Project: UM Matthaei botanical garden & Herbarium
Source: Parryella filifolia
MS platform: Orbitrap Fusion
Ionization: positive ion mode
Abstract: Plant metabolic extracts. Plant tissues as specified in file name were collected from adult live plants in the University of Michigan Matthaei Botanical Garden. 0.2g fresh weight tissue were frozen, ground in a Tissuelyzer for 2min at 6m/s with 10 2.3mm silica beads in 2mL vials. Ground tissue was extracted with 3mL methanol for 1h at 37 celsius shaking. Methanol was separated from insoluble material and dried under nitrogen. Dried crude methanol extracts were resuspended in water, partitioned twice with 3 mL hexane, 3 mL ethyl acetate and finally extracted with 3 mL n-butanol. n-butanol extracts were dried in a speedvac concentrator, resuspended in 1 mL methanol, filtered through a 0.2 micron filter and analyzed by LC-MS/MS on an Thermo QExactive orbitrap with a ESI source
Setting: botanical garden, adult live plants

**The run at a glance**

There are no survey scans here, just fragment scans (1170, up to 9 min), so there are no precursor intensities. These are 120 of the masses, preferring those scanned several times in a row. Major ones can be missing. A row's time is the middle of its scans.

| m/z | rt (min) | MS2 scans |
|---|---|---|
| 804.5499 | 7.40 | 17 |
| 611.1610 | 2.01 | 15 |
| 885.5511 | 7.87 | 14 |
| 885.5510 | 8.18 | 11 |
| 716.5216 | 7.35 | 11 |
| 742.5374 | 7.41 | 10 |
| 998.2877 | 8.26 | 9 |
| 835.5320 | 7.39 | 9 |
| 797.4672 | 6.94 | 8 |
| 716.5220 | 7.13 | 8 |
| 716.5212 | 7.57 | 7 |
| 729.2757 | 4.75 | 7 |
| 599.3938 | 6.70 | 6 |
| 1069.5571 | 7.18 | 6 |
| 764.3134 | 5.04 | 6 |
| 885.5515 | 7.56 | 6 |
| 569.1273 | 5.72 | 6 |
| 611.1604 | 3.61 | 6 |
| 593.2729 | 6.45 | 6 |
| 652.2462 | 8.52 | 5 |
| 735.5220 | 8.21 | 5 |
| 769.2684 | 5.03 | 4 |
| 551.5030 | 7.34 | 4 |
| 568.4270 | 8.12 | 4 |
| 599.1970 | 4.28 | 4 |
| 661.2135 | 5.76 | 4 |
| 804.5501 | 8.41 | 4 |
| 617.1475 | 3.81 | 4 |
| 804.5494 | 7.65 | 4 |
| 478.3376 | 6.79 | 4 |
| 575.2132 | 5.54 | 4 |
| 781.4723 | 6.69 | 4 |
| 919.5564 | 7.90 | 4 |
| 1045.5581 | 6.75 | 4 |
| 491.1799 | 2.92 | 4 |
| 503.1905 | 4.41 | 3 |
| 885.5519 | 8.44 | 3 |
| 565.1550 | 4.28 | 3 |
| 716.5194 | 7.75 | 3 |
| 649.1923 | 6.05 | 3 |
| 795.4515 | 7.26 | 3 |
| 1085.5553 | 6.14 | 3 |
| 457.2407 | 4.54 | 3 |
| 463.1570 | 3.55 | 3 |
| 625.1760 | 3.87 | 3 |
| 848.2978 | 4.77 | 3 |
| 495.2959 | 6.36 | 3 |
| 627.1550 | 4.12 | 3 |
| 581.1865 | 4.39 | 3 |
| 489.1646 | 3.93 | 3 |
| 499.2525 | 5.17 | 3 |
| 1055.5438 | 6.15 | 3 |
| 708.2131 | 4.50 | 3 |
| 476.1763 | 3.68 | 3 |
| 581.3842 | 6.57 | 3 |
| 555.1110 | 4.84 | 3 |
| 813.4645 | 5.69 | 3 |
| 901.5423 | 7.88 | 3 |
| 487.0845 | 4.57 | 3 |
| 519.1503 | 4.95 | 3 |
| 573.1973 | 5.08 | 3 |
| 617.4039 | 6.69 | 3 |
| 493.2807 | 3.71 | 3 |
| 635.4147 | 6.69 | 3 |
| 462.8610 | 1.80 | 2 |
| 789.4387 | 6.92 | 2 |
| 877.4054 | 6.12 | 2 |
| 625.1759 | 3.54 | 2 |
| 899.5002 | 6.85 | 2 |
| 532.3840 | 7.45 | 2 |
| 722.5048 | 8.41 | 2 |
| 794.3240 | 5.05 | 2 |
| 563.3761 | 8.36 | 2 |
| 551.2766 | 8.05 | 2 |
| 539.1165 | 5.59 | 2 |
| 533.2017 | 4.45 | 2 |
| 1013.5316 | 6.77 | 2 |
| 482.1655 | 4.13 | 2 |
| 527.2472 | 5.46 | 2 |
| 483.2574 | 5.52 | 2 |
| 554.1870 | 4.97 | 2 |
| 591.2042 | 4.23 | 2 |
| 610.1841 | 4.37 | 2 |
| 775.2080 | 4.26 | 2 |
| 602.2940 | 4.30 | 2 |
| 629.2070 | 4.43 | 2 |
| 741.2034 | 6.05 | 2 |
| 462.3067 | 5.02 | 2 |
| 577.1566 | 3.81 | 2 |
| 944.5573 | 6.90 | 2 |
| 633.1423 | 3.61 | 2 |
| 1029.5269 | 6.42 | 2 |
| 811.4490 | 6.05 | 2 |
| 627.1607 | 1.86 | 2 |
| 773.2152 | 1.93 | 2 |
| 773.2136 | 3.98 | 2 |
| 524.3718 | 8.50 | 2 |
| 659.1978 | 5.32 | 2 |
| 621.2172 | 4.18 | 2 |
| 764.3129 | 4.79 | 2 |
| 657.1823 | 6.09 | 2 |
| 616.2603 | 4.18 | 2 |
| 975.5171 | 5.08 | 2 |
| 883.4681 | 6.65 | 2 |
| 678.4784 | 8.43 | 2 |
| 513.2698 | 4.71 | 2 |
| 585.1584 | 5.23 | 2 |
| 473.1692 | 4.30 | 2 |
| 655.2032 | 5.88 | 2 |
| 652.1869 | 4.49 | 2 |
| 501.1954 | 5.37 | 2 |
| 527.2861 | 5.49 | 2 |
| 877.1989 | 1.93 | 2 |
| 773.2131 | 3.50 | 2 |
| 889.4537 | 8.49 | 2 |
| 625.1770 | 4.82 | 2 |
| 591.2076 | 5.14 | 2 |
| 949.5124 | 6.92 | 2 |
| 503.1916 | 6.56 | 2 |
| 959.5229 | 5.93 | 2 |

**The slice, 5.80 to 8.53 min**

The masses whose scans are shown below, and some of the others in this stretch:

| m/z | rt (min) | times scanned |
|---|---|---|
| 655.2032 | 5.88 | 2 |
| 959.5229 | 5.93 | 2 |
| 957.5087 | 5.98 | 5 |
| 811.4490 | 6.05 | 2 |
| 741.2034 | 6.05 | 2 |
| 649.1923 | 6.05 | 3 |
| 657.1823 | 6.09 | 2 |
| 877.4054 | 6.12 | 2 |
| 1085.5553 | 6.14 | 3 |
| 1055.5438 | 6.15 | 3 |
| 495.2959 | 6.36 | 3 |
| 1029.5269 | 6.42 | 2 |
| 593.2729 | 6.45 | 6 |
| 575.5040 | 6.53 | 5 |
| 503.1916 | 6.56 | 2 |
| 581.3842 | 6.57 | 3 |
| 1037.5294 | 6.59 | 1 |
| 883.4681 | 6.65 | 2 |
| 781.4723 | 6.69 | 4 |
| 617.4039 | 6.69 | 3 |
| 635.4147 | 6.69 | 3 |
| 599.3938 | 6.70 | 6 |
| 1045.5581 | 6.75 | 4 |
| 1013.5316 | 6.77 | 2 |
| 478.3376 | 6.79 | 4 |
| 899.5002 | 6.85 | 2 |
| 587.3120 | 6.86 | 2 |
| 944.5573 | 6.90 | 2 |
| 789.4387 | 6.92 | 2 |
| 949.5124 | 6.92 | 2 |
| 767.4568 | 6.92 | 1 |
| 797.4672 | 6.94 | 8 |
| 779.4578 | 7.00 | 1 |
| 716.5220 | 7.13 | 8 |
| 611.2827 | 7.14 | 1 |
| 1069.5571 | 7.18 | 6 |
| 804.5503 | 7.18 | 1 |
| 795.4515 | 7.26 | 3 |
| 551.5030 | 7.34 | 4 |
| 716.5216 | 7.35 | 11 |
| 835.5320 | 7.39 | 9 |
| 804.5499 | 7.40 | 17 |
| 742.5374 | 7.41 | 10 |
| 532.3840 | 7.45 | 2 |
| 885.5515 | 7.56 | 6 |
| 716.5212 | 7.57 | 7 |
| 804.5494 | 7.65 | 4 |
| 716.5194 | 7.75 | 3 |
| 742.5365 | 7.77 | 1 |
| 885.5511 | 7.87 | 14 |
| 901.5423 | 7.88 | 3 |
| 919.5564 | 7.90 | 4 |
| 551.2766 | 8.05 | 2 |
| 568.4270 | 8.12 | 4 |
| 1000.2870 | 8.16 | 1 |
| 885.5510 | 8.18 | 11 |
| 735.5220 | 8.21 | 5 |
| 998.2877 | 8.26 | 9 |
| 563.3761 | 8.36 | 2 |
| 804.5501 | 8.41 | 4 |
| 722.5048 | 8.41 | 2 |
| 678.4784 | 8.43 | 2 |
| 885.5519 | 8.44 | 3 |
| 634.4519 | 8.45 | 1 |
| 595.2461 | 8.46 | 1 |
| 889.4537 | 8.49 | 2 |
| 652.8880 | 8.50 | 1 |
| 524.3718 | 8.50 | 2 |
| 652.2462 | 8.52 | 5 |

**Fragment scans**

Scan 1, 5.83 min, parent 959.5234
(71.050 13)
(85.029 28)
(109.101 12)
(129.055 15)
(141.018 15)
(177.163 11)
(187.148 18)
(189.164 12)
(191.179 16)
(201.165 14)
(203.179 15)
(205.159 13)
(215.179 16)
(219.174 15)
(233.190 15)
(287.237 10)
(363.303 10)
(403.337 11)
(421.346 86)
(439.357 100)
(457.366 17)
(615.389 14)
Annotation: C48H79O19+; most likely C48H78O19 as [M+H]+. No structure assigned. (p = 0.98).
Peaks:
- 71.050 = C4H7O+
- 85.029 = C4H5O2+
- 109.101 = C8H13+
- 129.055 = C6H9O3+
- 141.018 = C6H5O4+
- 177.163 = C13H21+
- 187.148 = C14H19+
- 189.164 = C14H21+
- 191.179 = C14H23+
- 201.165 = C15H21+
- 203.179 = C15H23+
- 205.159 = C14H21O+
- 215.179 = C16H23+
- 219.174 = C15H23O+
- 233.190 = C16H25O+
- 287.237 = C20H31O+
- 403.337 = C30H43+
- 421.346 = C30H45O+
- 439.357 = C30H47O2+
- 457.366 = C30H49O3+
- 615.389 = C36H55O8+
Ranked candidates for C48H78O19 [M+H]+:
- CC1OC(OC2C(OC3C(OC4CCC5(C)C(CCC6(C)C5CC=C5C7CC(C)(CO)CC(O)C7(C)CCC56C)C4(C)CO)OC(C(=O)O)C(O)C3O)OC(CO)C(O)C2O)C(O)C(O)C1O, p=0.20
- soyasaponin A3, CC1OC(OC2C(OC3C(OC4CCC5(C)C(CCC6(C)C5CC=C5C7CC(C)(C)C(O)C(O)C7(C)CCC56C)C4(C)CO)OC(C(=O)O)C(O)C3O)OC(CO)C(O)C2O)C(O)C(O)C1O, p=0.10
- something else, p=0.70

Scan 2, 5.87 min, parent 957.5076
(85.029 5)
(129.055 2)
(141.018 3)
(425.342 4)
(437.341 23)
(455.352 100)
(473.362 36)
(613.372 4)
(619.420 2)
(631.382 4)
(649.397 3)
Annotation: C48H77O19+; most likely C48H76O19 as [M+H]+. No structure assigned. (p = 0.93).
Peaks:
- 85.029 = C4H5O2+
- 437.341 = C30H45O2+
- 455.352 = C30H47O3+
- 473.362 = C30H49O4+
- 613.372 = C36H53O8+
- 631.382 = C36H55O9+
Ranked candidates for C48H76O19 [M+H]+:
- CC1OC(OC2C(OC3C(OC4CCC5(C)C(CCC6(C)C5CC=C5C7CC(C)(C)CC(O)C7(C)CC(=O)C56C)C4(C)CO)OC(C(=O)O)C(O)C3O)OC(CO)C(O)C2O)C(O)C(O)C1O, p=0.07
- CC1OC(OC2C(OC3C(OC4CCC5(C)C(CCC6(C)C5C(=O)C=C5C7CC(C)(C)CC(O)C7(C)CCC56C)C4(C)CO)OC(C(=O)O)C(O)C3O)OC(CO)C(O)C2O)C(O)C(O)C1O, p=0.04
- something else, p=0.89

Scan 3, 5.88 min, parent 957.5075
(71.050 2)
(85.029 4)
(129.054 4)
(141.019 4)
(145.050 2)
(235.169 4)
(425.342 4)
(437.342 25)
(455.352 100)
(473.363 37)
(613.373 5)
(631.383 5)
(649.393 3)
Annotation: C48H77O19+; most likely C48H76O19 as [M+H]+. No structure assigned. (p = 0.93).
Peaks:
- 85.029 = C4H5O2+
- 129.054 = C6H9O3+
- 141.019 = C6H5O4+
- 425.342 = C29H45O2+
- 437.342 = C30H45O2+
- 455.352 = C30H47O3+
- 473.363 = C30H49O4+
- 613.373 = C36H53O8+
- 631.383 = C36H55O9+
Ranked candidates for C48H76O19 [M+H]+:
- CC1OC(OC2C(OC3C(OC4CCC5(C)C(CCC6(C)C5CC=C5C7CC(C)(C)CC(O)C7(C)CC(=O)C56C)C4(C)CO)OC(C(=O)O)C(O)C3O)OC(CO)C(O)C2O)C(O)C(O)C1O, p=0.07
- CC1OC(OC2C(OC3C(OC4CCC5(C)C(CCC6(C)C5C(=O)C=C5C7CC(C)(C)CC(O)C7(C)CCC56C)C4(C)CO)OC(C(=O)O)C(O)C3O)OC(CO)C(O)C2O)C(O)C(O)C1O, p=0.04
- something else, p=0.89

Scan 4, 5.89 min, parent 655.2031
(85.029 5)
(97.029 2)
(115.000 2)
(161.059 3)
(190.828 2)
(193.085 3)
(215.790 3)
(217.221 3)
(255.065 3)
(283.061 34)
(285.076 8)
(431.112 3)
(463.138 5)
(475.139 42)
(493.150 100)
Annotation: C33H35O14+; most likely C33H34O14 as [M+H]+. No structure assigned. (p = 0.97).
Peaks:
- 85.029 = C4H5O2+
- 283.061 = C16H11O5+
- 285.076 = C16H13O5+
- 463.138 = C26H23O8+
- 475.139 = C27H23O8+
- 493.150 = C27H25O9+
Ranked candidates for C33H34O14 [M+H]+:
- COc1ccc(-c2coc3c4c(ccc3c2=O)OC(c2cc(OC)c(O)c(OC)c2)C(COC2OC(CO)C(O)C(O)C2O)O4)cc1 (in silico), p=0.11
- COc1ccc(-c2coc3c4c(ccc3c2=O)OC(c2cc(OC)c(OC3OC(CO)C(O)C(O)C3O)c(OC)c2)C(CO)O4)cc1 (in silico), p=0.06
- something else, p=0.83

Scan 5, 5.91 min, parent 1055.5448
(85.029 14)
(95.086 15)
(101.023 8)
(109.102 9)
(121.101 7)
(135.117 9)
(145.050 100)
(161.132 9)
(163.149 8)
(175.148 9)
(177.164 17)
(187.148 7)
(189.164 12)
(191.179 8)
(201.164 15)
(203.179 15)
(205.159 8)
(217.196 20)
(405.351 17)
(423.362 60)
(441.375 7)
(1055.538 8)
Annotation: Ion formula probably C53H83O21+. This ion alone may not settle the call. (p = 0.71).
Peaks:
- 85.029 = C4H5O2+
- 95.086 = C7H11+
- 101.023 = C4H5O3+
- 109.102 = C8H13+
- 121.101 = C9H13+
- 135.117 = C10H15+
- 145.050 = C6H9O4+
- 161.132 = C12H17+
- 163.149 = C12H19+
- 175.148 = C13H19+
- 177.164 = C13H21+
- 187.148 = C14H19+
- 189.164 = C14H21+
- 191.179 = C14H23+
- 201.164 = C15H21+
- 203.179 = C15H23+
- 205.159 = C14H21O+
- 217.196 = C16H25+
- 405.351 = C30H45+
- 423.362 = C30H47O+
- 441.375 = C30H49O2+
- 1055.538 = C53H83O21+ (precursor)

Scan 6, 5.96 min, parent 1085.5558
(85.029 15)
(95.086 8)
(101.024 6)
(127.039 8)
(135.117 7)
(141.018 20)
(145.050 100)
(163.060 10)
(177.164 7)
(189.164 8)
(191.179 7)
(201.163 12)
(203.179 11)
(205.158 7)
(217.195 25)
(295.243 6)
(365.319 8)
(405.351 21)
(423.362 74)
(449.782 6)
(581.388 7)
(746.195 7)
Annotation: Tentatively CC1=C(O)C(=O)CC(OC2CC(C)(C)CC3C4=CCC5C6(C)CCC(OC7OC(C(=O)O)C(O)C(O)C7OC7OC(CO)C(O)C(O)C7OC7OC(CO)C(O)C(O)C7O)C(C)(CO)C6CCC5(C)C4(C)CCC23C)O1 or a related isomer (C54H84O22, [M+H]+). (p = 0.50).
Peaks:
- 85.029 = C4H5O2+
- 95.086 = C7H11+
- 101.024 = C4H5O3+
- 127.039 = C6H7O3+
- 135.117 = C10H15+
- 141.018 = C6H5O4+
- 145.050 = C6H9O4+
- 163.060 = C6H11O5+
- 177.164 = C13H21+
- 189.164 = C14H21+
- 191.179 = C14H23+
- 201.163 = C15H21+
- 203.179 = C15H23+
- 205.158 = C14H21O+
- 217.195 = C16H25+
- 295.243 = C22H31+
- 365.319 = C27H41+
- 405.351 = C30H45+
- 423.362 = C30H47O+

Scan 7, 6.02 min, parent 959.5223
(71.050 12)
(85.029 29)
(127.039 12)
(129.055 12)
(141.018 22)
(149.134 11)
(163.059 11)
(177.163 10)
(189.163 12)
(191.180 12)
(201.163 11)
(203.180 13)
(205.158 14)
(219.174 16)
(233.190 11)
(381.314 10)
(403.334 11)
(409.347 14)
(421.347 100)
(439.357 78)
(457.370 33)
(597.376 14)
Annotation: C48H79O19+; most likely C48H78O19 as [M+H]+. No structure assigned. (p = 0.96).
Peaks:
- 71.050 = C4H7O+
- 85.029 = C4H5O2+
- 127.039 = C6H7O3+
- 129.055 = C6H9O3+
- 141.018 = C6H5O4+
- 149.134 = C11H17+
- 177.163 = C13H21+
- 189.163 = C14H21+
- 191.180 = C14H23+
- 201.163 = C15H21+
- 203.180 = C15H23+
- 205.158 = C14H21O+
- 219.174 = C15H23O+
- 233.190 = C16H25O+
- 381.314 = C27H41O+
- 403.334 = C30H43+
- 409.347 = C29H45O+
- 421.347 = C30H45O+
- 439.357 = C30H47O2+
- 457.370 = C30H49O3+
Ranked candidates for C48H78O19 [M+H]+:
- CC1OC(OC2C(OC3C(OC4CCC5(C)C(CCC6(C)C5CC=C5C7CC(C)(CO)CC(O)C7(C)CCC56C)C4(C)CO)OC(C(=O)O)C(O)C3O)OC(CO)C(O)C2O)C(O)C(O)C1O, p=0.20
- soyasaponin A3, CC1OC(OC2C(OC3C(OC4CCC5(C)C(CCC6(C)C5CC=C5C7CC(C)(C)C(O)C(O)C7(C)CCC56C)C4(C)CO)OC(C(=O)O)C(O)C3O)OC(CO)C(O)C2O)C(O)C(O)C1O, p=0.10
- something else, p=0.70

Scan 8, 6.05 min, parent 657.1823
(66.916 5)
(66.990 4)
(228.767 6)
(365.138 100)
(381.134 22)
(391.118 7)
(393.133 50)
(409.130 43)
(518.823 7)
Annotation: Ion formula probably C32H33O15+. (p = 0.68).
Peaks:
- 365.138 = C22H21O5+
- 381.134 = C22H21O6+
- 391.118 = C23H19O6+
- 393.133 = C23H21O6+
- 409.130 = C23H21O7+

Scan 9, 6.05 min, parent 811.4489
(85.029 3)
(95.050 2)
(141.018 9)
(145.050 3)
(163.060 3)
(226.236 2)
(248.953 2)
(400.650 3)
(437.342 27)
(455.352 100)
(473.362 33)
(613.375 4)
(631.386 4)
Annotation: C42H67O15+; most likely C42H66O15 as [M+H]+. No structure assigned. (p = 0.92).
Peaks:
- 141.018 = C6H5O4+
- 437.342 = C30H45O2+
- 455.352 = C30H47O3+
- 473.362 = C30H49O4+
Ranked candidates for C42H66O15 [M+H]+:
- Azukisaponin III, CC1(C(=O)O)CCC2(C)CCC3(C)C(=CCC4C5(C)CCC(OC6OC(C(=O)O)C(O)C(O)C6OC6OC(CO)C(O)C(O)C6O)C(C)(CO)C5CCC43C)C2C1, p=0.10
- something else, p=0.90

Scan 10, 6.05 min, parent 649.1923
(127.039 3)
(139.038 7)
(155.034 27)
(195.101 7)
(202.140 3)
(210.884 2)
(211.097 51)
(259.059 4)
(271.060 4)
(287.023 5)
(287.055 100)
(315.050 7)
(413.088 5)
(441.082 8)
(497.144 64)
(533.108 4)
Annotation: Formula candidates: C34H33O13+ 0.71. The first would be C34H32O13 as [M+H]+. Assuming C34H33O13+: assigned ions: 533.108 C28H21O11+, 497.144 C26H25O10+, 441.082 C22H17O10+, 413.088 C21H17O9+, 315.050 C16H11O7+, 287.055 C15H11O6+, 271.060 C15H11O5+, 211.097 C11H15O4+, 195.101 C11H15O3+, 155.034 C7H7O4+, 139.038 C7H7O3+. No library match.

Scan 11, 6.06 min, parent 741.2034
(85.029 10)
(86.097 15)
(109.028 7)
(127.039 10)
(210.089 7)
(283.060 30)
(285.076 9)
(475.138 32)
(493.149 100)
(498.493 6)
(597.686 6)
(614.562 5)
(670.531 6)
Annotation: By mass alone: 127.039 C6H7O3+, 109.028 C6H5O2+, 86.097 C5H12N+, 85.029 C4H5O2+. Often a marker: 86.097 (leucine or isoleucine immonium); isomers are possible. No confident formula. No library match.

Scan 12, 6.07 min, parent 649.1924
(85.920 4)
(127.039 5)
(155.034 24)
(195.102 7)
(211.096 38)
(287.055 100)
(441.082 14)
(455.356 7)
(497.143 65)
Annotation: Formula candidates: C34H33O13+ 0.53; C22H37N2O20+ 0.16. The first would be C34H32O13 as [M+H]+. Assuming C34H33O13+: fragments: 497.143 C26H25O10+, 441.082 C22H17O10+, 287.055 C15H11O6+, 211.096 C11H15O4+, 195.102 C11H15O3+, 155.034 C7H7O4+, 127.039 C6H7O3+. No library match.

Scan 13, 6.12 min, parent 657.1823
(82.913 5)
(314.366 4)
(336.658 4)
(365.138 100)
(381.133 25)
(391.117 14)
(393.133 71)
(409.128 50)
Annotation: Ion formula probably C32H33O15+. (p = 0.68).
Peaks:
- 365.138 = C22H21O5+
- 381.133 = C22H21O6+
- 391.117 = C23H19O6+
- 393.133 = C23H21O6+
- 409.128 = C23H21O7+

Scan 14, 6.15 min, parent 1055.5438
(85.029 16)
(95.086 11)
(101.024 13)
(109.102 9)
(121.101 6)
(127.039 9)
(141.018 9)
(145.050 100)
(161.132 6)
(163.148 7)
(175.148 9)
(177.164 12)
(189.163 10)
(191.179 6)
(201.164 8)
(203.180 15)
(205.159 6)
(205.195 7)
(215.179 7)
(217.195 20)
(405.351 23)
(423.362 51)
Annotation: C51H84NaO21+; most likely C51H84O21 as [M+Na]+. No structure assigned. This ion alone may not settle the call. (p = 0.82).
Peaks:
- 85.029 = C4H5O2+
- 95.086 = C7H11+
- 101.024 = C4H5O3+
- 109.102 = C8H13+
- 121.101 = C9H13+
- 127.039 = C6H7O3+
- 141.018 = C6H5O4+
- 145.050 = C6H9O4+
- 161.132 = C12H17+
- 163.148 = C12H19+
- 175.148 = C13H19+
- 177.164 = C13H21+
- 189.163 = C14H21+
- 191.179 = C14H23+
- 201.164 = C15H21+
- 203.180 = C15H23+
- 205.159 = C14H21O+
- 205.195 = C15H25+
- 215.179 = C16H23+
- 217.195 = C16H25+

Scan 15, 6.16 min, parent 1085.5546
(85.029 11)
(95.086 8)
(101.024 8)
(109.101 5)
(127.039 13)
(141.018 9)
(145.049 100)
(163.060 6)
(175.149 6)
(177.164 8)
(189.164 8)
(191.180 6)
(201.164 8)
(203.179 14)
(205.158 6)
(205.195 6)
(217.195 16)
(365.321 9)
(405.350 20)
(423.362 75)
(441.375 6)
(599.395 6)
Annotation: Tentatively CC1=C(O)C(=O)CC(OC2CC(C)(C)CC3C4=CCC5C6(C)CCC(OC7OC(C(=O)O)C(O)C(O)C7OC7OC(CO)C(O)C(O)C7OC7OC(CO)C(O)C(O)C7O)C(C)(CO)C6CCC5(C)C4(C)CCC23C)O1 or a related isomer (C54H84O22, [M+H]+). (p = 0.51).
Peaks:
- 85.029 = C4H5O2+
- 95.086 = C7H11+
- 101.024 = C4H5O3+
- 109.101 = C8H13+
- 127.039 = C6H7O3+
- 141.018 = C6H5O4+
- 145.049 = C6H9O4+
- 163.060 = C6H11O5+
- 175.149 = C13H19+
- 177.164 = C13H21+
- 189.164 = C14H21+
- 191.180 = C14H23+
- 201.164 = C15H21+
- 203.179 = C15H23+
- 205.158 = C14H21O+
- 205.195 = C15H25+
- 217.195 = C16H25+
- 365.321 = C27H41+
- 405.350 = C30H45+
- 423.362 = C30H47O+
- 441.375 = C30H49O2+
- 599.395 = C36H55O7+

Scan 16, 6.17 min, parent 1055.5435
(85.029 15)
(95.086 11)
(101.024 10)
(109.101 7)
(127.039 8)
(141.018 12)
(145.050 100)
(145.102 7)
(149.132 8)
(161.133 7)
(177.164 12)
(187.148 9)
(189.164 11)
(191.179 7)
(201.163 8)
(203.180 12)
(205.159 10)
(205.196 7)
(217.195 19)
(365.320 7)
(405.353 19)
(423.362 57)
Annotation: C51H84NaO21+; most likely C51H84O21 as [M+Na]+. No structure assigned. This ion alone may not settle the call. (p = 0.81).
Peaks:
- 85.029 = C4H5O2+
- 95.086 = C7H11+
- 101.024 = C4H5O3+
- 109.101 = C8H13+
- 127.039 = C6H7O3+
- 141.018 = C6H5O4+
- 145.050 = C6H9O4+
- 145.102 = C11H13+
- 149.132 = C11H17+
- 161.133 = C12H17+
- 177.164 = C13H21+
- 187.148 = C14H19+
- 189.164 = C14H21+
- 191.179 = C14H23+
- 201.163 = C15H21+
- 203.180 = C15H23+
- 205.159 = C14H21O+
- 205.196 = C15H25+
- 217.195 = C16H25+
- 405.353 = C30H45+

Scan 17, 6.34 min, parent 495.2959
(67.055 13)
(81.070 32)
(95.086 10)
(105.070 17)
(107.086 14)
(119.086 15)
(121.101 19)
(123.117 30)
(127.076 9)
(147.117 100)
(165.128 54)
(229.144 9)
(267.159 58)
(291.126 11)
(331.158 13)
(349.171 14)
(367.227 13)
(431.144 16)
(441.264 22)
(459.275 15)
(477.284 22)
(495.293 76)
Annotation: Ion formula probably C27H43O8+. This ion alone may not settle the call. (p = 0.62).
Peaks:
- 67.055 = C5H7+
- 81.070 = C6H9+
- 95.086 = C7H11+
- 105.070 = C8H9+
- 107.086 = C8H11+
- 119.086 = C9H11+
- 121.101 = C9H13+
- 123.117 = C9H15+
- 127.076 = C7H11O2+
- 147.117 = C11H15+
- 165.128 = C11H17O+
- 229.144 = C12H21O4+
- 267.159 = C15H23O4+
- 367.227 = C24H31O3+
- 441.264 = C27H37O5+
- 459.275 = C27H39O6+
- 477.284 = C27H41O7+
- 495.293 = C27H43O8+ (precursor)

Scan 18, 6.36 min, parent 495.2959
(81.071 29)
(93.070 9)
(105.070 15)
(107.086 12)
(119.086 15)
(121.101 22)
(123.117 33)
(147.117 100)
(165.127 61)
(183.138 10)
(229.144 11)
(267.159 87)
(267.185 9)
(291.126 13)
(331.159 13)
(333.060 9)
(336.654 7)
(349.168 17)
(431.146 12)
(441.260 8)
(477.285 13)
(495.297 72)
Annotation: Ion formula probably C27H43O8+. This ion alone may not settle the call. (p = 0.54).
Peaks:
- 81.071 = C6H9+
- 93.070 = C7H9+
- 105.070 = C8H9+
- 107.086 = C8H11+
- 119.086 = C9H11+
- 121.101 = C9H13+
- 123.117 = C9H15+
- 147.117 = C11H15+
- 165.127 = C11H17O+
- 183.138 = C11H19O2+
- 229.144 = C12H21O4+
- 267.159 = C15H23O4+
- 477.285 = C27H41O7+
- 495.297 = C27H43O8+ (precursor)

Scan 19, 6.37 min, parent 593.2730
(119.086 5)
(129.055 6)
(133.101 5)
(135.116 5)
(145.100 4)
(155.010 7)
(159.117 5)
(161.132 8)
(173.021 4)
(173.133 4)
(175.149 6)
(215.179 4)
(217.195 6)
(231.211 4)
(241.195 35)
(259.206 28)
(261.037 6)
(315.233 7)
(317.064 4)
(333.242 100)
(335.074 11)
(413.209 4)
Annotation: Likely the lipid LPI 18:4 (C27H45O12P, [M+H]+). (p = 0.83).
Peaks:
- 119.086 = C9H11+
- 129.055 = C6H9O3+
- 133.101 = C10H13+
- 135.116 = C10H15+
- 155.010 = C3H8O5P+
- 159.117 = C12H15+
- 161.132 = C12H17+
- 173.133 = C13H17+
- 175.149 = C13H19+
- 215.179 = C16H23+
- 217.195 = C16H25+
- 241.195 = C18H25+
- 259.206 = C18H27O+
- 261.037 = C6H14O9P+
- 315.233 = C21H31O2+
- 333.242 = C21H33O3+
- 335.074 = C9H20O11P+

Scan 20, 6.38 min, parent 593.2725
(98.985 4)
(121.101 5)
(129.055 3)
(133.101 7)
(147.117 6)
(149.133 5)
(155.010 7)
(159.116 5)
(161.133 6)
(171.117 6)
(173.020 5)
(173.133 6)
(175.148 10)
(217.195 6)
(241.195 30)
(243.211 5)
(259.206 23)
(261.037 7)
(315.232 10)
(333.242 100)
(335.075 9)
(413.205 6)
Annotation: Likely the lipid LPI 18:4 (C27H45O12P, [M+H]+). (p = 0.83).
Peaks:
- 121.101 = C9H13+
- 133.101 = C10H13+
- 147.117 = C11H15+
- 149.133 = C11H17+
- 155.010 = C3H8O5P+
- 159.116 = C12H15+
- 161.133 = C12H17+
- 171.117 = C13H15+
- 173.020 = C3H10O6P+
- 173.133 = C13H17+
- 175.148 = C13H19+
- 217.195 = C16H25+
- 241.195 = C18H25+
- 243.211 = C18H27+
- 259.206 = C18H27O+
- 261.037 = C6H14O9P+
- 315.232 = C21H31O2+
- 333.242 = C21H33O3+
- 335.075 = C9H20O11P+

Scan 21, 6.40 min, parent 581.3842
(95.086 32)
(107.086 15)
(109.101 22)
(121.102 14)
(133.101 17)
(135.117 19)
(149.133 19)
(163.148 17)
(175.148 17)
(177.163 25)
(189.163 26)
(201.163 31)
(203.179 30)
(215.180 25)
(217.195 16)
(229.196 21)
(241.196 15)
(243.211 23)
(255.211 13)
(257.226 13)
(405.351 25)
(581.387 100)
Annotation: Ion formula probably C36H53O6+. (p = 0.78).
Peaks:
- 95.086 = C7H11+
- 107.086 = C8H11+
- 109.101 = C8H13+
- 121.102 = C9H13+
- 133.101 = C10H13+
- 135.117 = C10H15+
- 149.133 = C11H17+
- 163.148 = C12H19+
- 175.148 = C13H19+
- 177.163 = C13H21+
- 189.163 = C14H21+
- 201.163 = C15H21+
- 203.179 = C15H23+
- 215.180 = C16H23+
- 217.195 = C16H25+
- 229.196 = C17H25+
- 241.196 = C18H25+
- 243.211 = C18H27+
- 255.211 = C19H27+
- 257.226 = C19H29+
- 405.351 = C30H45+
- 581.387 = C36H53O6+ (precursor)

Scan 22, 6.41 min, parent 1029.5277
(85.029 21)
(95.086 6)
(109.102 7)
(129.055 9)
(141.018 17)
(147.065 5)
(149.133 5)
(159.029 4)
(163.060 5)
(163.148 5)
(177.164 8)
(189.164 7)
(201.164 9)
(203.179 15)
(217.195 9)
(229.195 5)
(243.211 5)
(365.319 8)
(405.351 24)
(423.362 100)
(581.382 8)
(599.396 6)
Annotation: [M+H]+ of C51H80O21; probably Pisumsaponin I, CC1OC(OC2C(OC3C(OC4CCC5(C)C(CCC6(C)C5CC=C5C7CC(C)(C)CC(OC(=O)CC(=O)O)C7(C)CCC56C)C4(C)CO)OC(C(=O)O)C(O)C3O)OC(CO)C(O)C2O)C(O)C(O)C1O or a near isomer. (p = 0.84). Likely class: Prenol lipids.
Peaks:
- 85.029 = C4H5O2+
- 95.086 = C7H11+
- 109.102 = C8H13+
- 129.055 = C6H9O3+
- 141.018 = C6H5O4+
- 147.065 = C6H11O4+
- 149.133 = C11H17+
- 159.029 = C6H7O5+
- 163.060 = C6H11O5+
- 163.148 = C12H19+
- 177.164 = C13H21+
- 189.164 = C14H21+
- 201.164 = C15H21+
- 203.179 = C15H23+
- 217.195 = C16H25+
- 229.195 = C17H25+
- 243.211 = C18H27+
- 365.319 = C27H41+
- 405.351 = C30H45+
- 423.362 = C30H47O+
- 581.382 = C36H53O6+
- 599.396 = C36H55O7+
Ranked candidates for C51H80O21 [M+H]+:
- Pisumsaponin I, CC1OC(OC2C(OC3C(OC4CCC5(C)C(CCC6(C)C5CC=C5C7CC(C)(C)CC(OC(=O)CC(=O)O)C7(C)CCC56C)C4(C)CO)OC(C(=O)O)C(O)C3O)OC(CO)C(O)C2O)C(O)C(O)C1O, p=0.08
- 3-(4'O-Malonyl)Rha(1-2)Gal(1-2)GluA-Soyasaponenol B( NMR), CC1OC(OC2C(OC3C(OC4CCC5(C)C(CCC6(C)C5CC=C5C7CC(C)(C)CC(O)C7(C)CCC56C)C4(C)CO)OC(C(=O)O)C(O)C3O)OC(CO)C(O)C2O)C(O)C(O)C1OC(=O)CC(=O)O, p=0.06
- something else, p=0.86

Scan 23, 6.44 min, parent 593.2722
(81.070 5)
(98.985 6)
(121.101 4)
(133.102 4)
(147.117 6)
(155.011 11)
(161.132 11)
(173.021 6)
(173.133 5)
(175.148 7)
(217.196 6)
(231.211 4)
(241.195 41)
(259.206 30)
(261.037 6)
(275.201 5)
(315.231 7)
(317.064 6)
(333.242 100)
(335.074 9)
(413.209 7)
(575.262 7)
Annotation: Likely the lipid LPI 18:4 (C27H45O12P, [M+H]+). (p = 0.83).
Peaks:
- 81.070 = C6H9+
- 98.985 = H4O4P+
- 121.101 = C9H13+
- 133.102 = C10H13+
- 147.117 = C11H15+
- 155.011 = C3H8O5P+
- 161.132 = C12H17+
- 173.021 = C3H10O6P+
- 173.133 = C13H17+
- 175.148 = C13H19+
- 217.196 = C16H25+
- 231.211 = C17H27+
- 241.195 = C18H25+
- 259.206 = C18H27O+
- 261.037 = C6H14O9P+
- 275.201 = C18H27O2+
- 315.231 = C21H31O2+
- 317.064 = C9H18O10P+
- 333.242 = C21H33O3+
- 335.074 = C9H20O11P+
- 413.209 = C21H34O6P+
- 575.262 = C27H44O11P+

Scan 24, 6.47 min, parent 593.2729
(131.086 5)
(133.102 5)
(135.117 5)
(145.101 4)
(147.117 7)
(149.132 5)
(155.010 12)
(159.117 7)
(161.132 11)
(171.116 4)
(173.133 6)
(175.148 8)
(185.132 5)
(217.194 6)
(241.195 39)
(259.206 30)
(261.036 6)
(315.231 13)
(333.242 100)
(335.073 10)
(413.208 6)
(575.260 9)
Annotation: Likely the lipid LPI 18:4 (C27H45O12P, [M+H]+). (p = 0.83).
Peaks:
- 131.086 = C10H11+
- 133.102 = C10H13+
- 135.117 = C10H15+
- 145.101 = C11H13+
- 147.117 = C11H15+
- 149.132 = C11H17+
- 155.010 = C3H8O5P+
- 159.117 = C12H15+
- 161.132 = C12H17+
- 171.116 = C13H15+
- 173.133 = C13H17+
- 175.148 = C13H19+
- 185.132 = C14H17+
- 217.194 = C16H25+
- 241.195 = C18H25+
- 259.206 = C18H27O+
- 261.036 = C6H14O9P+
- 315.231 = C21H31O2+
- 333.242 = C21H33O3+
- 335.073 = C9H20O11P+
- 413.208 = C21H34O6P+
- 575.260 = C27H44O11P+

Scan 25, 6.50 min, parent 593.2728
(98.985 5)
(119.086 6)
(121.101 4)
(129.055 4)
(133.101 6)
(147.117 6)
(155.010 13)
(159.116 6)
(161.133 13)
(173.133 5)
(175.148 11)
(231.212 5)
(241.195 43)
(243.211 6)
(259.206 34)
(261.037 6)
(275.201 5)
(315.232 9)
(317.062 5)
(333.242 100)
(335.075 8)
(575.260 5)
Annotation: Likely the lipid LPI 18:4 (C27H45O12P, [M+H]+). (p = 0.83).
Peaks:
- 98.985 = H4O4P+
- 119.086 = C9H11+
- 121.101 = C9H13+
- 129.055 = C6H9O3+
- 133.101 = C10H13+
- 147.117 = C11H15+
- 155.010 = C3H8O5P+
- 159.116 = C12H15+
- 161.133 = C12H17+
- 173.133 = C13H17+
- 175.148 = C13H19+
- 231.212 = C17H27+
- 241.195 = C18H25+
- 243.211 = C18H27+
- 259.206 = C18H27O+
- 261.037 = C6H14O9P+
- 275.201 = C18H27O2+
- 315.232 = C21H31O2+
- 317.062 = C9H18O10P+
- 333.242 = C21H33O3+
- 335.075 = C9H20O11P+
- 575.260 = C27H44O11P+

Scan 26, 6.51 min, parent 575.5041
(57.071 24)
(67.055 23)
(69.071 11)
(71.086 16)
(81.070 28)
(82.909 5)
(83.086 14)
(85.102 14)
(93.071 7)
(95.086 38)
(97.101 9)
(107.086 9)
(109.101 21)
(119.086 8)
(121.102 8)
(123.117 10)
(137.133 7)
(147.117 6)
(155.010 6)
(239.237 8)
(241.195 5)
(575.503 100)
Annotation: C37H67O4+; most likely C37H68O5 as [M+H-H2O]+. No structure assigned. (p = 0.92).
Peaks:
- 57.071 = C4H9+
- 67.055 = C5H7+
- 69.071 = C5H9+
- 71.086 = C5H11+
- 81.070 = C6H9+
- 83.086 = C6H11+
- 85.102 = C6H13+
- 93.071 = C7H9+
- 95.086 = C7H11+
- 97.101 = C7H13+
- 107.086 = C8H11+
- 109.101 = C8H13+
- 119.086 = C9H11+
- 121.102 = C9H13+
- 123.117 = C9H15+
- 137.133 = C10H17+
- 147.117 = C11H15+
- 239.237 = C16H31O+
- 241.195 = C18H25+
- 575.503 = C37H67O4+ (precursor)

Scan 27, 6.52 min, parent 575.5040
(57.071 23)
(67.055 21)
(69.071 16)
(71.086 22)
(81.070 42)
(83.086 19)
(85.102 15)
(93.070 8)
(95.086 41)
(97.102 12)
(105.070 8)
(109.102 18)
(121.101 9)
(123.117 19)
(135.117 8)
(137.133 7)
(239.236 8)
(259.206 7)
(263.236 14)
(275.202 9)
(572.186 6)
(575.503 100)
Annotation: C37H67O4+; most likely C37H68O5 as [M+H-H2O]+. No structure assigned. (p = 0.92).
Peaks:
- 57.071 = C4H9+
- 67.055 = C5H7+
- 69.071 = C5H9+
- 71.086 = C5H11+
- 81.070 = C6H9+
- 83.086 = C6H11+
- 85.102 = C6H13+
- 93.070 = C7H9+
- 95.086 = C7H11+
- 97.102 = C7H13+
- 105.070 = C8H9+
- 109.102 = C8H13+
- 121.101 = C9H13+
- 123.117 = C9H15+
- 135.117 = C10H15+
- 137.133 = C10H17+
- 239.236 = C16H31O+
- 259.206 = C18H27O+
- 275.202 = C18H27O2+
- 575.503 = C37H67O4+ (precursor)

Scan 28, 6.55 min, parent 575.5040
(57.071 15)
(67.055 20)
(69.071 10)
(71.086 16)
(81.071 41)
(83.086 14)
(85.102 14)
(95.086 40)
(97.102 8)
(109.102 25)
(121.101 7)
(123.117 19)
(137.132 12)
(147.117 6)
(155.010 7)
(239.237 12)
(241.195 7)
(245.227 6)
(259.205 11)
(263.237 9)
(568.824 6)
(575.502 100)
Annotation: C37H67O4+; most likely C37H68O5 as [M+H-H2O]+. No structure assigned. (p = 0.83).
Peaks:
- 57.071 = C4H9+
- 67.055 = C5H7+
- 69.071 = C5H9+
- 71.086 = C5H11+
- 81.071 = C6H9+
- 83.086 = C6H11+
- 85.102 = C6H13+
- 95.086 = C7H11+
- 97.102 = C7H13+
- 109.102 = C8H13+
- 121.101 = C9H13+
- 123.117 = C9H15+
- 137.132 = C10H17+
- 147.117 = C11H15+
- 239.237 = C16H31O+
- 241.195 = C18H25+
- 245.227 = C18H29+
- 259.205 = C18H27O+
- 263.237 = C18H31O+
- 575.502 = C37H67O4+ (precursor)

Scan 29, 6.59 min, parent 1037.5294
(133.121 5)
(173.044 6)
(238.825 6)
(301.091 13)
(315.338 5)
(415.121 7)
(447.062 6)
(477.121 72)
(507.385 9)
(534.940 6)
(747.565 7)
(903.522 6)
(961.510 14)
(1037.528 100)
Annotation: Ion formula probably C51H82NaO20+. (p = 0.72).
Peaks:
- 415.121 = C16H24NaO11+
- 477.121 = C17H26NaO14+
- 507.385 = C34H51O3+
- 961.510 = C49H78NaO17+
- 1037.528 = C51H82NaO20+ (precursor)
Ranked candidates for C51H82O20 [M+Na]+:
- CC1OC(OC2C(OC3CCC4(C)C(CCC5(C)C4CC=C4C6CC(C)(C)CCC6(C(=O)O)CCC45C)C3(C)CO)OCC(O)C2O)C(O)C(OC2OCC(OC3OCC(O)C(O)C3O)C(O)C2O)C1O, p=0.05
- CC1OC(OC2C(OC3CCC4(C)C(CCC5(C)C4CC=C4C6CC(C)(C)CCC6(C(=O)O)CCC45C)C3(C)CO)OCC(O)C2OC2OCC(O)C(OC3OCC(O)C(O)C3O)C2O)C(O)C(O)C1O, p=0.03
- CC1OC(OC2C(OC3CCC4(C)C(CCC5(C)C4CC=C4C6CC(C)(C)CCC6(C(=O)O)CCC45C)C3(C)CO)OCC(O)C2O)C(O)C(OC2OC(CO)C(OC3OCC(O)C(O)C3O)C2O)C1O (in silico), p=0.03
- something else, p=0.89

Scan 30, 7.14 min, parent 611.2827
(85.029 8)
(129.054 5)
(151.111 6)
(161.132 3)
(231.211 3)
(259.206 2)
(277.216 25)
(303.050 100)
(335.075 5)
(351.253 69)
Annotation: A weak lead: LPI 18:3;O, C27H47O13P, [M+H]+. A better scan would help confirm this. (p = 0.69).
Peaks:
- 85.029 = C4H5O2+
- 129.054 = C6H9O3+
- 151.111 = C10H15O+
- 277.216 = C18H29O2+
- 303.050 = C15H11O7+
- 335.075 = C9H20O11P+
- 351.253 = C21H35O4+

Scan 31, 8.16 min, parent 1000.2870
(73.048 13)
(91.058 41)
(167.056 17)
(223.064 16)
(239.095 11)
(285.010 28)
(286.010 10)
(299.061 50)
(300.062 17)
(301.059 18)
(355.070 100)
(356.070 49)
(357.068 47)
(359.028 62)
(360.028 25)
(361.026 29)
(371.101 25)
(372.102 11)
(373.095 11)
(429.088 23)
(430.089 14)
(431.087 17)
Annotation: Reads as siloxane background ion. (p = 0.95)

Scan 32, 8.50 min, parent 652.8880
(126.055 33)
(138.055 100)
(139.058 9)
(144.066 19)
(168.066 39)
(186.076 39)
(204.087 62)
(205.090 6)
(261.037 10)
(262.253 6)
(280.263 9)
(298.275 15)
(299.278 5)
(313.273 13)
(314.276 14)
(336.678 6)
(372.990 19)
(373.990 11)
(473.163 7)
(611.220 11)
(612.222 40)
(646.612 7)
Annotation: By mass alone: 144.066 C6H10NO3+, 126.055 C6H8NO2+. No confident formula. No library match.

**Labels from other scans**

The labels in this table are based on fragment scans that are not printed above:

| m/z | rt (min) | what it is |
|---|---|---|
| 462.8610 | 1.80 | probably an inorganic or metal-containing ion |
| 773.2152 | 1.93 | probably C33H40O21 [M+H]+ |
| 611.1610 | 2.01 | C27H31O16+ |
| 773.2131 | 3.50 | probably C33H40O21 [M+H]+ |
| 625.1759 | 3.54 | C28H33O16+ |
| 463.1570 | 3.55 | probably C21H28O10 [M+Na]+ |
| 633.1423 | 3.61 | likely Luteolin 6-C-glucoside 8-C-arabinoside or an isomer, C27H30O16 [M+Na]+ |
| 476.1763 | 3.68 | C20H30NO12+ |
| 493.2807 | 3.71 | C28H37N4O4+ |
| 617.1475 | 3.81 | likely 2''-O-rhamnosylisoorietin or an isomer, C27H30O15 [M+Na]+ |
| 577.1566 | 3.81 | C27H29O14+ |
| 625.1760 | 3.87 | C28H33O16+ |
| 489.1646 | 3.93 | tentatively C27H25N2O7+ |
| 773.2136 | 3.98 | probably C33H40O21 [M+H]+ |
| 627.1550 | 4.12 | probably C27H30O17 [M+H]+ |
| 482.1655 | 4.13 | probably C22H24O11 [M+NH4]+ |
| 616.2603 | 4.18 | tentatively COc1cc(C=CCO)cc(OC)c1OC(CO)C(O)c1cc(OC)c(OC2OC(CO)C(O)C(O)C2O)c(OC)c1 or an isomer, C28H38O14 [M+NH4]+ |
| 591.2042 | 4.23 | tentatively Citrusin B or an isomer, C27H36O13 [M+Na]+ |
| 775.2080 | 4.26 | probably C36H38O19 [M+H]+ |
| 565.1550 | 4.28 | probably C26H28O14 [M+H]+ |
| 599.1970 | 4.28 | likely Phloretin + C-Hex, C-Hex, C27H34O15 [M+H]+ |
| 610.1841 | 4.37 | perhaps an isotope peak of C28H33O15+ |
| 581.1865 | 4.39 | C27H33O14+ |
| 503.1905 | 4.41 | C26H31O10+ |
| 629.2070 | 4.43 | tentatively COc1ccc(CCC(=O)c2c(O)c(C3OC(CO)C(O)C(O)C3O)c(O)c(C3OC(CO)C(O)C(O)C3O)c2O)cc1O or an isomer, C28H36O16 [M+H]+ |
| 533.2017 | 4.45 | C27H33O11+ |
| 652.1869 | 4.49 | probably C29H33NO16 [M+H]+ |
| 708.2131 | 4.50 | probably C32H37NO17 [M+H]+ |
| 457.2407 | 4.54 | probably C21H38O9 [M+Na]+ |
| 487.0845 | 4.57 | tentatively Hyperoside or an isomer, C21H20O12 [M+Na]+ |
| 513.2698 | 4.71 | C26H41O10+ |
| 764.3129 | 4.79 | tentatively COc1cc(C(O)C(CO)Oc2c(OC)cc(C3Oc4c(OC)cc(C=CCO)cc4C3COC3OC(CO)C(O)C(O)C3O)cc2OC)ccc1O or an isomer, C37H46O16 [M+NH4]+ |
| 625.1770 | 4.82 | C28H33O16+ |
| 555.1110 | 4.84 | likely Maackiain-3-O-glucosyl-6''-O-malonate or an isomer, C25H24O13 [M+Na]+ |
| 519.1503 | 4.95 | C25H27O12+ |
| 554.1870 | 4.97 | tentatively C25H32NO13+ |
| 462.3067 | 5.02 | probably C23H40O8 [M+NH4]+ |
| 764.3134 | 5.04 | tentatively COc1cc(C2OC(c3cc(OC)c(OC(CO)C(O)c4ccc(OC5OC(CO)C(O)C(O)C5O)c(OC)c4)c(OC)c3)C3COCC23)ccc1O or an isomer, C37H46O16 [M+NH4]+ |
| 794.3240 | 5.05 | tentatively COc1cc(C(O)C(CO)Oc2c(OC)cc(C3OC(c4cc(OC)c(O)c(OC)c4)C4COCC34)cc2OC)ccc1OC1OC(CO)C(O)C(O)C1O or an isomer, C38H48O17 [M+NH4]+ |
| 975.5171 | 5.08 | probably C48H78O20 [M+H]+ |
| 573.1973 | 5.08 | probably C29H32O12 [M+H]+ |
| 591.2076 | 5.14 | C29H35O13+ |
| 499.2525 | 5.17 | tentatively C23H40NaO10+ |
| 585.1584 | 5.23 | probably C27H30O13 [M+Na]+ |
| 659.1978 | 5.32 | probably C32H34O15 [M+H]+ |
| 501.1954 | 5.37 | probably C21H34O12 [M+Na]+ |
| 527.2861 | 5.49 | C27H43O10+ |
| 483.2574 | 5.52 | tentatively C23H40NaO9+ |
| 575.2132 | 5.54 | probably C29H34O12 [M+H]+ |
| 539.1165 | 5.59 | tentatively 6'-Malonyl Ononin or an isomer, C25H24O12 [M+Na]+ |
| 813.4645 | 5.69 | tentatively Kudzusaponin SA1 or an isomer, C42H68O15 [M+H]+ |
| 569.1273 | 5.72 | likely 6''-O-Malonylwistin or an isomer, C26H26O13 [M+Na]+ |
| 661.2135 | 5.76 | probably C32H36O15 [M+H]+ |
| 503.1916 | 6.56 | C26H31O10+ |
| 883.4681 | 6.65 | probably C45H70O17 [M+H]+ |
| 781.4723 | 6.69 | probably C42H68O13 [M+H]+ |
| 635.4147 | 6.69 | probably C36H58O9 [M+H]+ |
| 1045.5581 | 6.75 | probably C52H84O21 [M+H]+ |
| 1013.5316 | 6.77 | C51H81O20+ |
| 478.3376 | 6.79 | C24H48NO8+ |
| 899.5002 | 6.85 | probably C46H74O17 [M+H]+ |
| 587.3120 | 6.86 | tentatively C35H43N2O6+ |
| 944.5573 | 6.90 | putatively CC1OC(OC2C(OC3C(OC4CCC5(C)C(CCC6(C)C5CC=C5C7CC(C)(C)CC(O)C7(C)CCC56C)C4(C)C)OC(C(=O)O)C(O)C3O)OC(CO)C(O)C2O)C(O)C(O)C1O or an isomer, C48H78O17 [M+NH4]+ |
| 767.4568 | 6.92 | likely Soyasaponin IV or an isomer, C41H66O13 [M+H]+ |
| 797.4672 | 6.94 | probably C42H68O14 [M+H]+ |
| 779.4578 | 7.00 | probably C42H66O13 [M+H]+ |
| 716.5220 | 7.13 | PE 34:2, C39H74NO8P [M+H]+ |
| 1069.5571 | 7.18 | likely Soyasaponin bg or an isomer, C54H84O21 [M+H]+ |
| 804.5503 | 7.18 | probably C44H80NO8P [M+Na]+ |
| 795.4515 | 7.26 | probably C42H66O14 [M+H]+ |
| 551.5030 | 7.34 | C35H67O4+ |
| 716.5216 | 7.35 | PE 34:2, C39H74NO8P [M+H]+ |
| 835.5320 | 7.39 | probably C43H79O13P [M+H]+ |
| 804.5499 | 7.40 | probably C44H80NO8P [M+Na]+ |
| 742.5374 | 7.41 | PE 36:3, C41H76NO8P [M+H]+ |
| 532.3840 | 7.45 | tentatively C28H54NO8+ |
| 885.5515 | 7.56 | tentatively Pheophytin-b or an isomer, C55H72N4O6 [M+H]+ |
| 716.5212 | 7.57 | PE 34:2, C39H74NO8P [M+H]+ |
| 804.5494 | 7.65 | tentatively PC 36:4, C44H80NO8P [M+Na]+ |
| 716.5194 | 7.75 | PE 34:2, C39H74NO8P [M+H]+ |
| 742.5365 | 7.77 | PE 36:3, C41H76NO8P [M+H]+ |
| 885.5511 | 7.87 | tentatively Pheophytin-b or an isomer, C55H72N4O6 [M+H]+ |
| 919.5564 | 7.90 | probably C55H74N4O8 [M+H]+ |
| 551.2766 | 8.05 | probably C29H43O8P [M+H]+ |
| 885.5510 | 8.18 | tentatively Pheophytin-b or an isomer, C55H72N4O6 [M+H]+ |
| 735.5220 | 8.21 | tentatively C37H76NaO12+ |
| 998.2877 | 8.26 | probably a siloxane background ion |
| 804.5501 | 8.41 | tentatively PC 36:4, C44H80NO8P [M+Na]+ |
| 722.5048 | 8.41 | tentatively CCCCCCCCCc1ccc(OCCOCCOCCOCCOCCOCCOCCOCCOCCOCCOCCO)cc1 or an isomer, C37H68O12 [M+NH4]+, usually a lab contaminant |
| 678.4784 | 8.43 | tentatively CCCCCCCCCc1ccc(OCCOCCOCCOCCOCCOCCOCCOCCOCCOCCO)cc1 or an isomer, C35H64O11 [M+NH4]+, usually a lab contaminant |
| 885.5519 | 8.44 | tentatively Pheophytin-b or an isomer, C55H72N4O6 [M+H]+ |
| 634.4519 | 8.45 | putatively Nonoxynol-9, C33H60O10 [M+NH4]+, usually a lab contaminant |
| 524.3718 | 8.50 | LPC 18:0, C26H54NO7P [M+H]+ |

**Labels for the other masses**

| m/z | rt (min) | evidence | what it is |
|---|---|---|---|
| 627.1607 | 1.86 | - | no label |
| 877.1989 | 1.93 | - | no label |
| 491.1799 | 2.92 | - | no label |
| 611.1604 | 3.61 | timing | probably [M+H]+ of the molecule that gives 633.1423 (likely Luteolin 6-C-glucoside 8-C-arabinoside or an isomer) |
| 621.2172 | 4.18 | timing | probably [M+Na]+ of the molecule that gives 616.2603 (C28H38O14) |
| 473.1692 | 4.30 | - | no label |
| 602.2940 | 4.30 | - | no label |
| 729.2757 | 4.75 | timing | probably [M+H-H2O]+ of the molecule that gives 764.3129 (C37H46O16) |
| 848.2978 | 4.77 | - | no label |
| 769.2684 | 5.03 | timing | probably [M+Na]+ of the molecule that gives 764.3134 (C37H46O16) |
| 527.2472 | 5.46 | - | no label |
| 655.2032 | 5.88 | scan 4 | probably C33H34O14 [M+H]+ |
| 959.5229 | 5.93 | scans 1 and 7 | probably C48H78O19 [M+H]+ |
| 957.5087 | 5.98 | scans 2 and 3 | probably C48H76O19 [M+H]+ |
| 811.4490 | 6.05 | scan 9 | probably C42H66O15 [M+H]+ |
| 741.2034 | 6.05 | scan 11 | no label |
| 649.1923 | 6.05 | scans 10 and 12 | no label |
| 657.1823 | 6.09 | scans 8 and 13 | tentatively C32H33O15+ |
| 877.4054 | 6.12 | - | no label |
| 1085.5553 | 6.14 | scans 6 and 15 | tentatively CC1=C(O)C(=O)CC(OC2CC(C)(C)CC3C4=CCC5C6(C)CCC(OC7OC(C(=O)O)C(O)C(O)C7OC7OC(CO)C(O)C(O)C7OC7OC(CO)C(O)C(O)C7O)C(C)(CO)C6CCC5(C)C4(C)CCC23C)O1 or an isomer, C54H84O22 [M+H]+ |
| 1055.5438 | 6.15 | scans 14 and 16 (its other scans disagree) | probably C51H84O21 [M+Na]+ |
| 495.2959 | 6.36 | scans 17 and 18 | tentatively C27H43O8+ |
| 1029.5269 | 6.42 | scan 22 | likely Pisumsaponin I or an isomer, C51H80O21 [M+H]+ |
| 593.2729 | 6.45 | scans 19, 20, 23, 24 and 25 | likely LPI 18:4, C27H45O12P [M+H]+ |
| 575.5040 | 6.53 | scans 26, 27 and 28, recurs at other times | probably C37H68O5 [M+H-H2O]+ (perhaps background, or a peak's tail) |
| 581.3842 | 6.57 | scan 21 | tentatively C36H53O6+ |
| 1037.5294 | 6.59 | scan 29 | tentatively C51H82NaO20+ |
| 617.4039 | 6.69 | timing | probably [M+H-H2O]+ of the molecule that gives 635.4147 (C36H58O9) |
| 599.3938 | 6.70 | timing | probably [M+H-2H2O]+ of the molecule that gives 635.4147 (C36H58O9) |
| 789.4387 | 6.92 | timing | probably [M+Na]+ of the molecule that gives 767.4568 (likely Soyasaponin IV or an isomer) |
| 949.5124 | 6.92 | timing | probably [M+Na]+ of the molecule that gives 944.5573 (C48H78O17) |
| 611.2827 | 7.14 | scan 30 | tentatively LPI 18:3;O, C27H47O13P [M+H]+ |
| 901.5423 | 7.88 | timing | probably [M+H-H2O]+ of the molecule that gives 919.5564 (C55H74N4O8) |
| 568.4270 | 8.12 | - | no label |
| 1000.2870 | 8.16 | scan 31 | probably a siloxane background ion |
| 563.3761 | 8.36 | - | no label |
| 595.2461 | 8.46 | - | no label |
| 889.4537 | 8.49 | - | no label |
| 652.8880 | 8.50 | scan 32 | no label |
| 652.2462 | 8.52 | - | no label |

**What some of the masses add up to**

- At 3.61 min, 2 masses probably come from one molecule, likely Luteolin 6-C-glucoside 8-C-arabinoside or an isomer (C27H30O16): 633.1423 [M+Na]+ and 611.1604 [M+H]+.
- At 4.18 min, 2 masses probably come from one molecule, tentatively COc1cc(C=CCO)cc(OC)c1OC(CO)C(O)c1cc(OC)c(OC2OC(CO)C(O)C(O)C2O)c(OC)c1 or an isomer (C28H38O14): 616.2603 [M+NH4]+ and 621.2172 [M+Na]+.
- At 4.79 min, 2 masses probably come from one molecule, tentatively COc1cc(C(O)C(CO)Oc2c(OC)cc(C3Oc4c(OC)cc(C=CCO)cc4C3COC3OC(CO)C(O)C(O)C3O)cc2OC)ccc1O or an isomer (C37H46O16): 764.3129 [M+NH4]+ and 729.2757 [M+H-H2O]+.
- At 5.04 min, 2 masses probably come from one molecule, tentatively COc1cc(C2OC(c3cc(OC)c(OC(CO)C(O)c4ccc(OC5OC(CO)C(O)C(O)C5O)c(OC)c4)c(OC)c3)C3COCC23)ccc1O or an isomer (C37H46O16): 764.3134 [M+NH4]+ and 769.2684 [M+Na]+.
- At 6.69 min, 3 masses probably come from one molecule, C36H58O9: 635.4147 [M+H]+, 617.4039 [M+H-H2O]+ and 599.3938 [M+H-2H2O]+.
- At 6.90 min, 2 masses probably come from one molecule, putatively CC1OC(OC2C(OC3C(OC4CCC5(C)C(CCC6(C)C5CC=C5C7CC(C)(C)CC(O)C7(C)CCC56C)C4(C)C)OC(C(=O)O)C(O)C3O)OC(CO)C(O)C2O)C(O)C(O)C1O or an isomer (C48H78O17): 944.5573 [M+NH4]+ and 949.5124 [M+Na]+.
- At 6.92 min, 2 masses probably come from one molecule, likely Soyasaponin IV or an isomer (C41H66O13): 767.4568 [M+H]+ and 789.4387 [M+Na]+.
- At 7.90 min, 2 masses probably come from one molecule, C55H74N4O8: 919.5564 [M+H]+ and 901.5423 [M+H-H2O]+.